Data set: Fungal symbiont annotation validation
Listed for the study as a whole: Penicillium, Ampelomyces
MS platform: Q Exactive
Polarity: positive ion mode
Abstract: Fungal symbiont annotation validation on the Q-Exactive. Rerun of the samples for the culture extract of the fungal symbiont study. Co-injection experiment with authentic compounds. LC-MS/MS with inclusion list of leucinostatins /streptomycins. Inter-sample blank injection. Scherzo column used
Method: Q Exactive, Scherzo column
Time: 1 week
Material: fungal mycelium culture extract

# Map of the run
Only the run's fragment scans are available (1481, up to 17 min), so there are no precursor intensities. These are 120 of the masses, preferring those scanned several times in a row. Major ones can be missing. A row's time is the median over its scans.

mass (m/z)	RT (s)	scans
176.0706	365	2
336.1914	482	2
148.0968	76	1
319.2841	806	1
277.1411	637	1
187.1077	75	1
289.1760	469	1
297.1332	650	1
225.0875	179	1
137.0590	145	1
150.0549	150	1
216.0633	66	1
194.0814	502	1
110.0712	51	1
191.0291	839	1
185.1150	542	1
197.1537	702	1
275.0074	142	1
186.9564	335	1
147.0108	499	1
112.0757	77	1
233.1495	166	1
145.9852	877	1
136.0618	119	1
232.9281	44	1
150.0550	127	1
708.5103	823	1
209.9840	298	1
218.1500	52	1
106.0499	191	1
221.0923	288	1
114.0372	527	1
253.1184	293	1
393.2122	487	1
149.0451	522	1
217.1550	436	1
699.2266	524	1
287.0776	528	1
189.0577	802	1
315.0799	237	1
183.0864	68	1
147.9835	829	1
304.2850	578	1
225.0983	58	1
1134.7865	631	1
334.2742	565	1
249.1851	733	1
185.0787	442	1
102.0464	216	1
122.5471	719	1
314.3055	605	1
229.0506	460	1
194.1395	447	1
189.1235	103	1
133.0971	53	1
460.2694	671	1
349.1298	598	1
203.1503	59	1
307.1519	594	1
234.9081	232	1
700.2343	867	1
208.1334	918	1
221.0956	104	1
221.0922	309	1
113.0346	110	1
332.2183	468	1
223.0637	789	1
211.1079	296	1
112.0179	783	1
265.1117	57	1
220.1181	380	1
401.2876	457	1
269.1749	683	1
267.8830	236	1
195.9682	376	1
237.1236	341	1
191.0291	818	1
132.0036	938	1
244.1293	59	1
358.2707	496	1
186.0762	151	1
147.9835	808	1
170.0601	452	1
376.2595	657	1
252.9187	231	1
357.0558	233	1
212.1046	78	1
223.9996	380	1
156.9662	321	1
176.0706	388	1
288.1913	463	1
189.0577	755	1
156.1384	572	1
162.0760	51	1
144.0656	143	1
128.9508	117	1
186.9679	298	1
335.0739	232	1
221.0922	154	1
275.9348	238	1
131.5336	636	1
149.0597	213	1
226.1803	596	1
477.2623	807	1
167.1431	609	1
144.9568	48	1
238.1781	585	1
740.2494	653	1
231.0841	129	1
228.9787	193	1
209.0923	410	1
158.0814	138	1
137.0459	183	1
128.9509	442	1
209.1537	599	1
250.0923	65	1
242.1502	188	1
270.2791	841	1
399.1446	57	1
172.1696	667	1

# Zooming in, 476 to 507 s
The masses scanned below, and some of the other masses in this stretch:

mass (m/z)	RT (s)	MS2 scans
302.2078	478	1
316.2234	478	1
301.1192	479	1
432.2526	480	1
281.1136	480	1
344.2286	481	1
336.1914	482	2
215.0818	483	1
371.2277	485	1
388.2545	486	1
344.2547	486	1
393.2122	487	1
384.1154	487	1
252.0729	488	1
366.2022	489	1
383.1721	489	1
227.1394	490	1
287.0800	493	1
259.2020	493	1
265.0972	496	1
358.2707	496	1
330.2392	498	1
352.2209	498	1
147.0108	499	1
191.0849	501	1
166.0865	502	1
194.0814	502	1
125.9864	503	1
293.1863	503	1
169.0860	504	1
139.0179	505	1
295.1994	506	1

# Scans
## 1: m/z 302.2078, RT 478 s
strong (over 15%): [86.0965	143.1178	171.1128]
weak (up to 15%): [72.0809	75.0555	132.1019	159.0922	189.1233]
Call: Ion C14H28N3O4+, likely [M+H]+ of C14H27N3O4; structure open.
Peak assignments: 189.1233: C8H17N2O3+ | 171.1128: C8H15N2O2+ | 143.1178: C7H15N2O+ | 132.1019: C6H14NO2+ | 86.0965: C5H12N+ | 75.0555: C2H7N2O+
Structure candidates for C14H27N3O4 [M+H]+, most likely first: CC(C)CC(N)C(=O)NCC(=O)NC(CC(C)C)C(=O)O, p=13% | Leu-Gly-Ile, CCC(C)C(NC(=O)CNC(=O)C(N)CC(C)C)C(=O)O, p=8% | Ile-Gly-Leu, CCC(C)C(N)C(=O)NCC(=O)NC(CC(C)C)C(=O)O, p=7% | Ile-Gly-Ile, CCC(C)C(N)C(=O)NCC(=O)NC(C(=O)O)C(C)CC, p=5% | not listed, p=67%

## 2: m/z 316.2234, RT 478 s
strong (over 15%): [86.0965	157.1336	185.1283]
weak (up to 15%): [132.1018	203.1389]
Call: Ion C15H30N3O4+, likely [M+H]+ of C15H29N3O4; structure open.
Peak assignments: 203.1389: C9H19N2O3+ | 185.1283: C9H17N2O2+ | 157.1336: C8H17N2O+ | 132.1018: C6H14NO2+ | 86.0965: C5H12N+
Structure candidates for C15H29N3O4 [M+H]+, most likely first: Leu-Ala-Leu, CC(C)CC(N)C(=O)NC(C)C(=O)NC(CC(C)C)C(=O)O, p=13% | not listed, p=87%

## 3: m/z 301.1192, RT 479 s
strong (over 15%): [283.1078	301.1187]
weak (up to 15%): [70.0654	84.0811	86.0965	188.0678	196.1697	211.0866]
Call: Losses from the precursor: H2O to 283.1078. Tentative formulas, best first: C16H17N2O4+ 0.68. If right, neutral C16H16N2O4, [M+H]+. If C16H17N2O4+: assigned product ions: 283.1078 C16H15N2O3+, 211.0866 C13H11N2O+, 84.0811 C5H10N+, 70.0654 C4H8N+. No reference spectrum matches.

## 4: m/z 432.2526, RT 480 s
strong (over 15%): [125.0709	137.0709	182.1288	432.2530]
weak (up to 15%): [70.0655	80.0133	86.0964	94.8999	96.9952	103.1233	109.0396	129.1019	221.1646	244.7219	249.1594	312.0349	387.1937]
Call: Tentative formulas, best first: C20H38N3O5S+ 0.70; C23H35ClN5O+ 0.10. If right, neutral C20H37N3O5S, [M+H]+. If C20H38N3O5S+: fragment formulas: 387.1937 C18H31N2O5S+, 249.1594 C14H21N2O2+, 221.1646 C13H21N2O+, 182.1288 C9H16N3O+, 137.0709 C7H9N2O+, 125.0709 C6H9N2O+, 109.0396 C5H5N2O+, 96.9952 CH5O3S+, 86.0964 C5H12N+. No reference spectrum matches.

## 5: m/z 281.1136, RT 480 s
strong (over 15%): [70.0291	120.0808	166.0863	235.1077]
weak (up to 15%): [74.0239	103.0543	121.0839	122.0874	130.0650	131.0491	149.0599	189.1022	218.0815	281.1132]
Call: Tentatively beta-aspartyl-phenylalanine, NC(CC(=O)NC(Cc1ccccc1)C(=O)O)C(=O)O (C13H16N2O5, [M+H]+).
Peak assignments: 281.1132: C13H17N2O5+ precursor | 235.1077: C12H15N2O3+ | 166.0863: C9H12NO2+ | 120.0808: C8H10N+ | 74.0239: C2H4NO2+ | 70.0291: C3H4NO+
Structure candidates for C13H16N2O5 [M+H]+, most likely first: beta-aspartyl-phenylalanine, NC(CC(=O)NC(Cc1ccccc1)C(=O)O)C(=O)O, p=62% | Asp-Phe, NC(CC(=O)O)C(=O)NC(Cc1ccccc1)C(=O)O, p=5% | not listed, p=33%

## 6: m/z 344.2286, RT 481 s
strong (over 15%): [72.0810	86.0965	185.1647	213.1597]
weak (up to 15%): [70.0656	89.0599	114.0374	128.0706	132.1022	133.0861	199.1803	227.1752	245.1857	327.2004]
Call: Ion formula probably C14H34NO8+. This scan alone may not settle the call.
Peak assignments: 327.2004: C14H31O8+ | 133.0861: C6H13O3+ | 89.0599: C4H9O2+

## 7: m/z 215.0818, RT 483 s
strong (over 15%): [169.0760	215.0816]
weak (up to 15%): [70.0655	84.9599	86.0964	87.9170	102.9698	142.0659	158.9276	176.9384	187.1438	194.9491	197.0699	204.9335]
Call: Ion formula probably C12H11N2O2+.
Peak assignments: 215.0816: C12H11N2O2+ precursor | 169.0760: C11H9N2+
Structure candidates for C12H10N2O2 [M+H]+, most likely first: 4,9-dihydro-3H-pyrido[3,4-b]indole-3-carboxylic acid, O=C(O)C1Cc2c([nH]c3ccccc23)C=N1, p=18% | not listed, p=82%

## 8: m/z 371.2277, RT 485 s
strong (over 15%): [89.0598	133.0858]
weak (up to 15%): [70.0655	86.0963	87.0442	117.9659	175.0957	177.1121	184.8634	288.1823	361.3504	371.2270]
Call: Best structure, with high confidence: Octaethylene glycol, OCCOCCOCCOCCOCCOCCOCCOCCO (C16H34O9, [M+H]+). Likely class: Organooxygen compounds.
Peak assignments: 371.2270: C16H35O9+ precursor | 177.1121: C8H17O4+ from *CCOCCOCCOCCO | 133.0858: C6H13O3+ from *CCOCCOCCO | 89.0598: C4H9O2+ from *CCOCCO | 87.0442: C4H7O2+
Structure candidates for C16H34O9 [M+H]+, most likely first: Octaethylene glycol, OCCOCCOCCOCCOCCOCCOCCOCCO, p=91% | not listed, p=9%

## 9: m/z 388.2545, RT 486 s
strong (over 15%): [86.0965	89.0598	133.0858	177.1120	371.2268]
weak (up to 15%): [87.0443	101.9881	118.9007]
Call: Appears at about the same time as scan 8, and the two masses fit one molecule, C16H34O9, as [M+H]+ there and [M+NH4]+ here. Likely Octaethylene glycol, OCCOCCOCCOCCOCCOCCOCCOCCO (C16H34O9, [M+NH4]+).
Peak assignments: 371.2268: C16H35O9+ | 177.1120: C8H17O4+ from *CCOCCOCCOCCO | 133.0858: C6H13O3+ from *CCOCCOCCO | 89.0598: C4H9O2+ from *CCOCCO | 87.0443: C4H7O2+
Structure candidates for C16H34O9 [M+NH4]+, most likely first: Octaethylene glycol, OCCOCCOCCOCCOCCOCCOCCOCCO, p=90% | not listed, p=10%

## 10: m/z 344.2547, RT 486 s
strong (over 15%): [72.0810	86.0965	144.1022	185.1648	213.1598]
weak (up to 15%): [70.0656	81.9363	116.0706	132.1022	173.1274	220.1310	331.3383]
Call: Ion C17H34N3O4+, likely [M+H]+ of C17H33N3O4; structure open.
Peak assignments: 213.1598: C11H21N2O2+ | 185.1648: C10H21N2O+ | 144.1022: C7H14NO2+ | 132.1022: C6H14NO2+ | 116.0706: C5H10NO2+ | 86.0965: C5H12N+ | 72.0810: C4H10N+ | 70.0656: C4H8N+
Structure candidates for C17H33N3O4 [M+H]+, most likely first: Val-Ile-Ile, CCC(C)C(NC(=O)C(NC(=O)C(N)C(C)C)C(C)CC)C(=O)O, p=6% | Val-Ile-Leu, CCC(C)C(NC(=O)C(N)C(C)C)C(=O)NC(CC(C)C)C(=O)O, p=4% | Val-Leu-Ile, CCC(C)C(NC(=O)C(CC(C)C)NC(=O)C(N)C(C)C)C(=O)O, p=3% | not listed, p=87%

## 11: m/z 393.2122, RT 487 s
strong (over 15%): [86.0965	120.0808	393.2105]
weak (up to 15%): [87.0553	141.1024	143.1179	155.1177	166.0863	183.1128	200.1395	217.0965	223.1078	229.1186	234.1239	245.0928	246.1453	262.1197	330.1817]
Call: Ion C19H29N4O5+, likely [M+H]+ of C19H28N4O5; structure open.
Peak assignments: 393.2105: C19H29N4O5+ precursor | 330.1817: C18H24N3O3+ | 262.1197: C15H18O4+• | 246.1453: C10H20N3O4+ | 245.0928: C13H13N2O3+ | 234.1239: C12H16N3O2+ | 229.1186: C10H17N2O4+ | 217.0965: C12H13N2O2+ | 200.1395: C9H18N3O2+ | 166.0863: C9H12NO2+ | 155.1177: C8H15N2O+ | 143.1179: C7H15N2O+ | 141.1024: C7H13N2O+ | 120.0808: C8H10N+ | 87.0553: C3H7N2O+ | 86.0965: C5H12N+
Structure candidates for C19H28N4O5 [M+H]+, most likely first: Phe-Asn-Ile, CCC(C)C(NC(=O)C(CC(N)=O)NC(=O)C(N)Cc1ccccc1)C(=O)O, p=12% | Phe-Asn-Leu, CC(C)CC(NC(=O)C(CC(N)=O)NC(=O)C(N)Cc1ccccc1)C(=O)O, p=4% | not listed, p=84%

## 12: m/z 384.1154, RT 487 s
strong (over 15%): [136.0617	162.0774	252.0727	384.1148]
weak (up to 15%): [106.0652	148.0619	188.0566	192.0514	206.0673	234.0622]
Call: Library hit: S-N6-succinyladenosine; C14H17N5O8; [M+H]+; O=C(O)CC(Nc1ncnc2c1ncn2C1OC(CO)C(O)C1O)C(=O)O.
Peak assignments: 384.1148: C14H18N5O8+ precursor | 252.0727: C9H10N5O4+ from *n1cnc2c(NC(CC(=O)O)C(=O)O)ncnc21 | 234.0622: C9H8N5O3+ | 206.0673: C8H8N5O2+ | 192.0514: C7H6N5O2+ | 188.0566: C8H6N5O+ | 162.0774: C7H8N5+ | 148.0619: C6H6N5+ | 136.0617: C5H6N5+ protonated adenine

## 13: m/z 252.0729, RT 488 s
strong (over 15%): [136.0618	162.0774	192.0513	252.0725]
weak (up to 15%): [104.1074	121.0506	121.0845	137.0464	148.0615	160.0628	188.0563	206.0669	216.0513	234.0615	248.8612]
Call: The ion is C9H10N5O4+. Likely class: Carboxylic acids and derivatives.
Peak assignments: 252.0725: C9H10N5O4+ precursor | 234.0615: C9H8N5O3+ | 216.0513: C9H6N5O2+ | 206.0669: C8H8N5O2+ | 192.0513: C7H6N5O2+ | 188.0563: C8H6N5O+ | 162.0774: C7H8N5+ | 148.0615: C6H6N5+ | 136.0618: C5H6N5+ | 121.0506: C5H5N4+

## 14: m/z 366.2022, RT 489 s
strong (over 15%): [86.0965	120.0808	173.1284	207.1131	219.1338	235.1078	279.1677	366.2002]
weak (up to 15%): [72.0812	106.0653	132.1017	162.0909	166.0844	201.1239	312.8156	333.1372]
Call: Tentative formulas, best first: C18H28N3O5+ 0.73. If right, neutral C18H27N3O5, [M+H]+. If C18H28N3O5+: fragment formulas: 235.1078 C12H15N2O3+, 219.1338 C9H19N2O4+, 207.1131 C11H15N2O2+, 201.1239 C9H17N2O3+, 173.1284 C8H17N2O2+, 162.0909 C10H12NO+, 132.1017 C6H14NO2+, 120.0808 C8H10N+, 106.0653 C7H8N+, 86.0965 C5H12N+, 72.0812 C4H10N+. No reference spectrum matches. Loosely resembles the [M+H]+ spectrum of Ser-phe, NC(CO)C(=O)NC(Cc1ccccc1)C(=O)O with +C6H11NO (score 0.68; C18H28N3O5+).

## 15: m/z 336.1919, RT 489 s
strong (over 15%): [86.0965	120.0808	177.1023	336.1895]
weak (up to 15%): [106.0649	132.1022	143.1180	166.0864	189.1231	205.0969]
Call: [M+H]+ of C17H25N3O4; a weak lead is Gly-Leu-Phe, CC(C)CC(NC(=O)CN)C(=O)NC(Cc1ccccc1)C(=O)O or something close to it.
Peak assignments: 336.1895: C17H26N3O4+ precursor | 205.0969: C11H13N2O2+ | 189.1231: C8H17N2O3+ | 177.1023: C10H13N2O+ | 143.1180: C7H15N2O+ | 132.1022: C6H14NO2+ | 120.0808: C8H10N+ | 86.0965: C5H12N+
Structure candidates for C17H25N3O4 [M+H]+, most likely first: Gly-Leu-Phe, CC(C)CC(NC(=O)CN)C(=O)NC(Cc1ccccc1)C(=O)O, p=29% | Gly-Phe-Leu, CC(C)CC(NC(=O)C(Cc1ccccc1)NC(=O)CN)C(=O)O, p=5% | Gly-Phe-Ile, CCC(C)C(NC(=O)C(Cc1ccccc1)NC(=O)CN)C(=O)O, p=5% | Gly-Ile-Phe, CCC(C)C(NC(=O)CN)C(=O)NC(Cc1ccccc1)C(=O)O, p=5% | not listed, p=56%

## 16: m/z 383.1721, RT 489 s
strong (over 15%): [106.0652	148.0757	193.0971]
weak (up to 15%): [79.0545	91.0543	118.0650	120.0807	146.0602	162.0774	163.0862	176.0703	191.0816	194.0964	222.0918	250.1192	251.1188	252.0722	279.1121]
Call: Ion C20H23N4O4+, likely [M+H]+ of C20H22N4O4; structure open.
Peak assignments: 279.1121: C17H15N2O2+ | 222.0918: C15H12NO+ | 194.0964: C14H12N+ | 193.0971: C10H13N2O2+ | 191.0816: C10H11N2O2+ | 176.0703: C10H10NO2+ | 163.0862: C9H11N2O+ | 148.0757: C9H10NO+ | 146.0602: C9H8NO+ | 120.0807: C8H10N+ | 118.0650: C8H8N+ | 106.0652: C7H8N+ | 91.0543: C7H7+

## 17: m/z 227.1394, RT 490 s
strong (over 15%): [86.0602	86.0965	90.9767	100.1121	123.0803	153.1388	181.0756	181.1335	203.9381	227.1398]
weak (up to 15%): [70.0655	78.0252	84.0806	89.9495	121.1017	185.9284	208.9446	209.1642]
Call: Ion formula probably C11H19N2O3+.
Peak assignments: 227.1398: C11H19N2O3+ precursor | 181.1335: C10H17N2O+ | 153.1388: C9H17N2+ | 123.0803: C8H11O+ | 121.1017: C9H13+ | 100.1121: C6H14N+ | 86.0965: C5H12N+ | 86.0602: C4H8NO+ | 84.0806: C5H10N+ | 70.0655: C4H8N+

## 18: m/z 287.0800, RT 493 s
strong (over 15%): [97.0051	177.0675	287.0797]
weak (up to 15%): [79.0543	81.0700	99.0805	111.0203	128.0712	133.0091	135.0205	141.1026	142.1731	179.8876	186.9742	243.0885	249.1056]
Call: Likely CCC1(COP(C)(=O)OC)COP(C)(=O)OC1 (C9H20O6P2, [M+H]+).
Peak assignments: 287.0797: C9H21O6P2+ precursor | 177.0675: C7H14O3P+ from *CC1(CC)COP(C)(=O)OC1 | 135.0205: C4H8O3P+ | 111.0203: C2H8O3P+ | 99.0805: C6H11O+ | 97.0051: CH6O3P+ | 81.0700: C6H9+ | 79.0543: C6H7+
Structure candidates for C9H20O6P2 [M+H]+, most likely first: CCC1(COP(C)(=O)OC)COP(C)(=O)OC1, p=77% | not listed, p=23%

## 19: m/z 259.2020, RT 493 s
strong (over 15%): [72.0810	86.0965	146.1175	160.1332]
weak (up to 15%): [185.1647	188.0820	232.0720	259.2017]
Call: Ion C13H27N2O3+, likely [M+H]+ of C13H26N2O3; structure open.
Peak assignments: 259.2017: C13H27N2O3+ precursor | 185.1647: C10H21N2O+ | 160.1332: C8H18NO2+ | 146.1175: C7H16NO2+ | 86.0965: C5H12N+ | 72.0810: C4H10N+
Structure candidates for C13H26N2O3 [M+H]+, most likely first: CCOC(=O)C(NC(=O)C(N)C(C)C)C(C)CC (in silico), p=13% | not listed, p=87%

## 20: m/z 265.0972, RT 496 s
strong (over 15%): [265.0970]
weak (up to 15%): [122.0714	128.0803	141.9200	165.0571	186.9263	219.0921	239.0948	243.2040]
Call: Ion formula probably C16H13N2O2+.

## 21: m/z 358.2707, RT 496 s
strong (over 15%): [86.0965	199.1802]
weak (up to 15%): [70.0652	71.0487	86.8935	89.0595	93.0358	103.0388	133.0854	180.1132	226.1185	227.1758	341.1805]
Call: Ion C18H36N3O4+, likely [M+H]+ of C18H35N3O4; structure open.
Peak assignments: 227.1758: C12H23N2O2+ | 199.1802: C11H23N2O+ | 180.1132: C9H14N3O+ | 103.0388: C4H7O3+ | 86.0965: C5H12N+
Structure candidates for C18H35N3O4 [M+H]+, most likely first: Leu-leu-leu, CC(C)CC(N)C(=O)NC(CC(C)C)C(=O)NC(CC(C)C)C(=O)O, p=15% | Ile-Ile-Ile, CCC(C)C(N)C(=O)NC(C(=O)NC(C(=O)O)C(C)CC)C(C)CC, p=4% | not listed, p=81%

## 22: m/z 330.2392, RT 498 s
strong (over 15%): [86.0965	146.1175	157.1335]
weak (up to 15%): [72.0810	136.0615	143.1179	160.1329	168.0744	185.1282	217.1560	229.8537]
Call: Ion C16H32N3O4+, likely [M+H]+ of C16H31N3O4; structure open.
Peak assignments: 185.1282: C9H17N2O2+ | 160.1329: C8H18NO2+ | 157.1335: C8H17N2O+ | 146.1175: C7H16NO2+ | 86.0965: C5H12N+ | 72.0810: C4H10N+

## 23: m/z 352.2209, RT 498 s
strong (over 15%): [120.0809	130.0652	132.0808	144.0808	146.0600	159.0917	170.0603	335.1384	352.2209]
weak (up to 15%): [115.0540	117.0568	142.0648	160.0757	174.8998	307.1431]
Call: Elutes with scan 22, and together they fit one molecule, C16H31N3O4, as [M+H]+ there and [M+Na]+ here. The ion is then C16H31N3NaO4+.
Peak assignments: 352.2209: C16H31N3NaO4+ precursor | 170.0603: C11H8NO+ | 160.0757: C10H10NO+ | 159.0917: C10H11N2+ | 146.0600: C9H8NO+ | 144.0808: C10H10N+ | 142.0648: C10H8N+ | 132.0808: C9H10N+ | 130.0652: C9H8N+ | 120.0809: C8H10N+

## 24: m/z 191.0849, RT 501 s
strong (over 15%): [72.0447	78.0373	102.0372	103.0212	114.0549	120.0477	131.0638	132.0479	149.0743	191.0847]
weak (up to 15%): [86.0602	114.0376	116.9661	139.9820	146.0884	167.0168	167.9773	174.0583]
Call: Ion C7H15N2O2S+, likely [M+H]+ of C7H14N2O2S; structure open.
Peak assignments: 191.0847: C7H15N2O2S+ precursor | 174.0583: C7H12NO2S+ | 149.0743: C5H13N2OS+ | 132.0479: C5H10NOS+ | 131.0638: C5H11N2S+ | 120.0477: C4H10NOS+ | 114.0549: C5H8NO2+ | 114.0376: C5H8NS+ | 103.0212: C4H7OS+ | 102.0372: C4H8NS+ | 86.0602: C4H8NO+ | 78.0373: C2H8NS+ | 72.0447: C3H6NO+
Structure candidates for C7H14N2O2S [M+H]+, most likely first: S-[2-(3-aminopropanoylamino)ethyl] ethanethioate, CC(=O)SCCNC(=O)CCN, p=38% | CC(=O)NCCC(=O)SCCN (in silico), p=4% | not listed, p=58%

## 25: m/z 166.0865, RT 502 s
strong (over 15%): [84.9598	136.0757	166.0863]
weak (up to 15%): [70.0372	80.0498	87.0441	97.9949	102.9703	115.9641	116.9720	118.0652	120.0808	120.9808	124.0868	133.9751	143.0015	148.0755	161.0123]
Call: Ion formula probably C9H12NO2+.

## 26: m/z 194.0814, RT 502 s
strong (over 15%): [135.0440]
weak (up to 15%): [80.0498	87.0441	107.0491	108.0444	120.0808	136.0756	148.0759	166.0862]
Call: The ion is C10H12NO3+.
Peak assignments: 166.0862: C9H12NO2+ | 136.0756: C8H10NO+ | 135.0440: C8H7O2+ | 120.0808: C8H10N+ | 108.0444: C6H6NO+ | 107.0491: C7H7O+ | 87.0441: C4H7O2+

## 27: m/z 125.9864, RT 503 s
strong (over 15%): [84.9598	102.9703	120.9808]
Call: Likely calcium adduct ion: CaC3H4NO2+.

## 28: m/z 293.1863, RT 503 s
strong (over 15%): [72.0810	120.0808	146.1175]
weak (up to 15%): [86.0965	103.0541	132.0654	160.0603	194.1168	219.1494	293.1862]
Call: Ion C16H25N2O3+, likely [M+H]+ of C16H24N2O3; structure open. Likely class: Carboxylic acids and derivatives.
Peak assignments: 293.1862: C16H25N2O3+ precursor | 219.1494: C13H19N2O+ | 194.1168: C11H16NO2+ | 146.1175: C7H16NO2+ | 120.0808: C8H10N+ | 86.0965: C5H12N+ | 72.0810: C4H10N+
Structure candidates for C16H24N2O3 [M+H]+, most likely first: COC(=O)C(CC(C)C)NC(=O)C(N)Cc1ccccc1, p=46% | COC(=O)C(Cc1ccccc1)NC(=O)C(N)CC(C)C, p=7% | CCC(C)C(NC(=O)C(N)Cc1ccccc1)C(=O)OC (in silico), p=3% | not listed, p=44%

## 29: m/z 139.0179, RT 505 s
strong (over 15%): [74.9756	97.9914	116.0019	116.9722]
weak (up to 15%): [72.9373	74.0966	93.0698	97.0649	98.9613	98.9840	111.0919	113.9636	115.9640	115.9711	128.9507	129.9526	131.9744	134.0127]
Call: Likely inorganic or metal-containing ion.

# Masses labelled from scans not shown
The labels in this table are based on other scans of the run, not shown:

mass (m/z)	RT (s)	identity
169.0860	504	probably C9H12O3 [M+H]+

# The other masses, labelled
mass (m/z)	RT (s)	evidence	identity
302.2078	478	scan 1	probably C14H27N3O4 [M+H]+
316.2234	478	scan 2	probably C15H29N3O4 [M+H]+
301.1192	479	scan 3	unknown
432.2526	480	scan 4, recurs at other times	unknown (perhaps background, or a peak's tail)
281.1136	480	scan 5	tentatively beta-aspartyl-phenylalanine, C13H16N2O5 [M+H]+
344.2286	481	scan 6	tentatively C14H34NO8+
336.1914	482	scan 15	tentatively Gly-Leu-Phe or an isomer, C17H25N3O4 [M+H]+
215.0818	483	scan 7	tentatively C12H11N2O2+
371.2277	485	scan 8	Octaethylene glycol, C16H34O9 [M+H]+, usually a lab contaminant
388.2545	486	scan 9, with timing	probably [M+NH4]+ of the molecule that gives 371.2277 (Octaethylene glycol), usually a lab contaminant
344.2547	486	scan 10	probably C17H33N3O4 [M+H]+
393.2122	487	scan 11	probably C19H28N4O5 [M+H]+
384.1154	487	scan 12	putatively S-N6-succinyladenosine, C14H17N5O8 [M+H]+
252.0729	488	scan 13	C9H10N5O4+
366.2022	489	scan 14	unknown
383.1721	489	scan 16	probably C20H22N4O4 [M+H]+
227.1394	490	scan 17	tentatively C11H19N2O3+
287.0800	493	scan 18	likely CCC1(COP(C)(=O)OC)COP(C)(=O)OC1, C9H20O6P2 [M+H]+, usually a lab contaminant
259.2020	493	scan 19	probably C13H26N2O3 [M+H]+
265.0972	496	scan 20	tentatively C16H13N2O2+
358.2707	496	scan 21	probably C18H35N3O4 [M+H]+
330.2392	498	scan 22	probably C16H31N3O4 [M+H]+
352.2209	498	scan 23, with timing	probably [M+Na]+ of the molecule that gives 330.2392 (C16H31N3O4)
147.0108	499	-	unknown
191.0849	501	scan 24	probably C7H14N2O2S [M+H]+
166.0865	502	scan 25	tentatively C9H12NO2+
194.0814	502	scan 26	C10H12NO3+
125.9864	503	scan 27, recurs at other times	probably a calcium adduct ion (perhaps background, or a peak's tail)
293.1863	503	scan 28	probably C16H24N2O3 [M+H]+
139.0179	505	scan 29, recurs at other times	probably an inorganic or metal-containing ion (perhaps background, or a peak's tail)
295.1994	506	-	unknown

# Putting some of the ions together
- At 485 s, 2 masses probably come from one molecule, Octaethylene glycol (C16H34O9), usually a lab contaminant: 371.2277 [M+H]+ and 388.2545 [M+NH4]+.
- At 498 s, 2 masses probably come from one molecule, C16H31N3O4: 330.2392 [M+H]+ and 352.2209 [M+Na]+.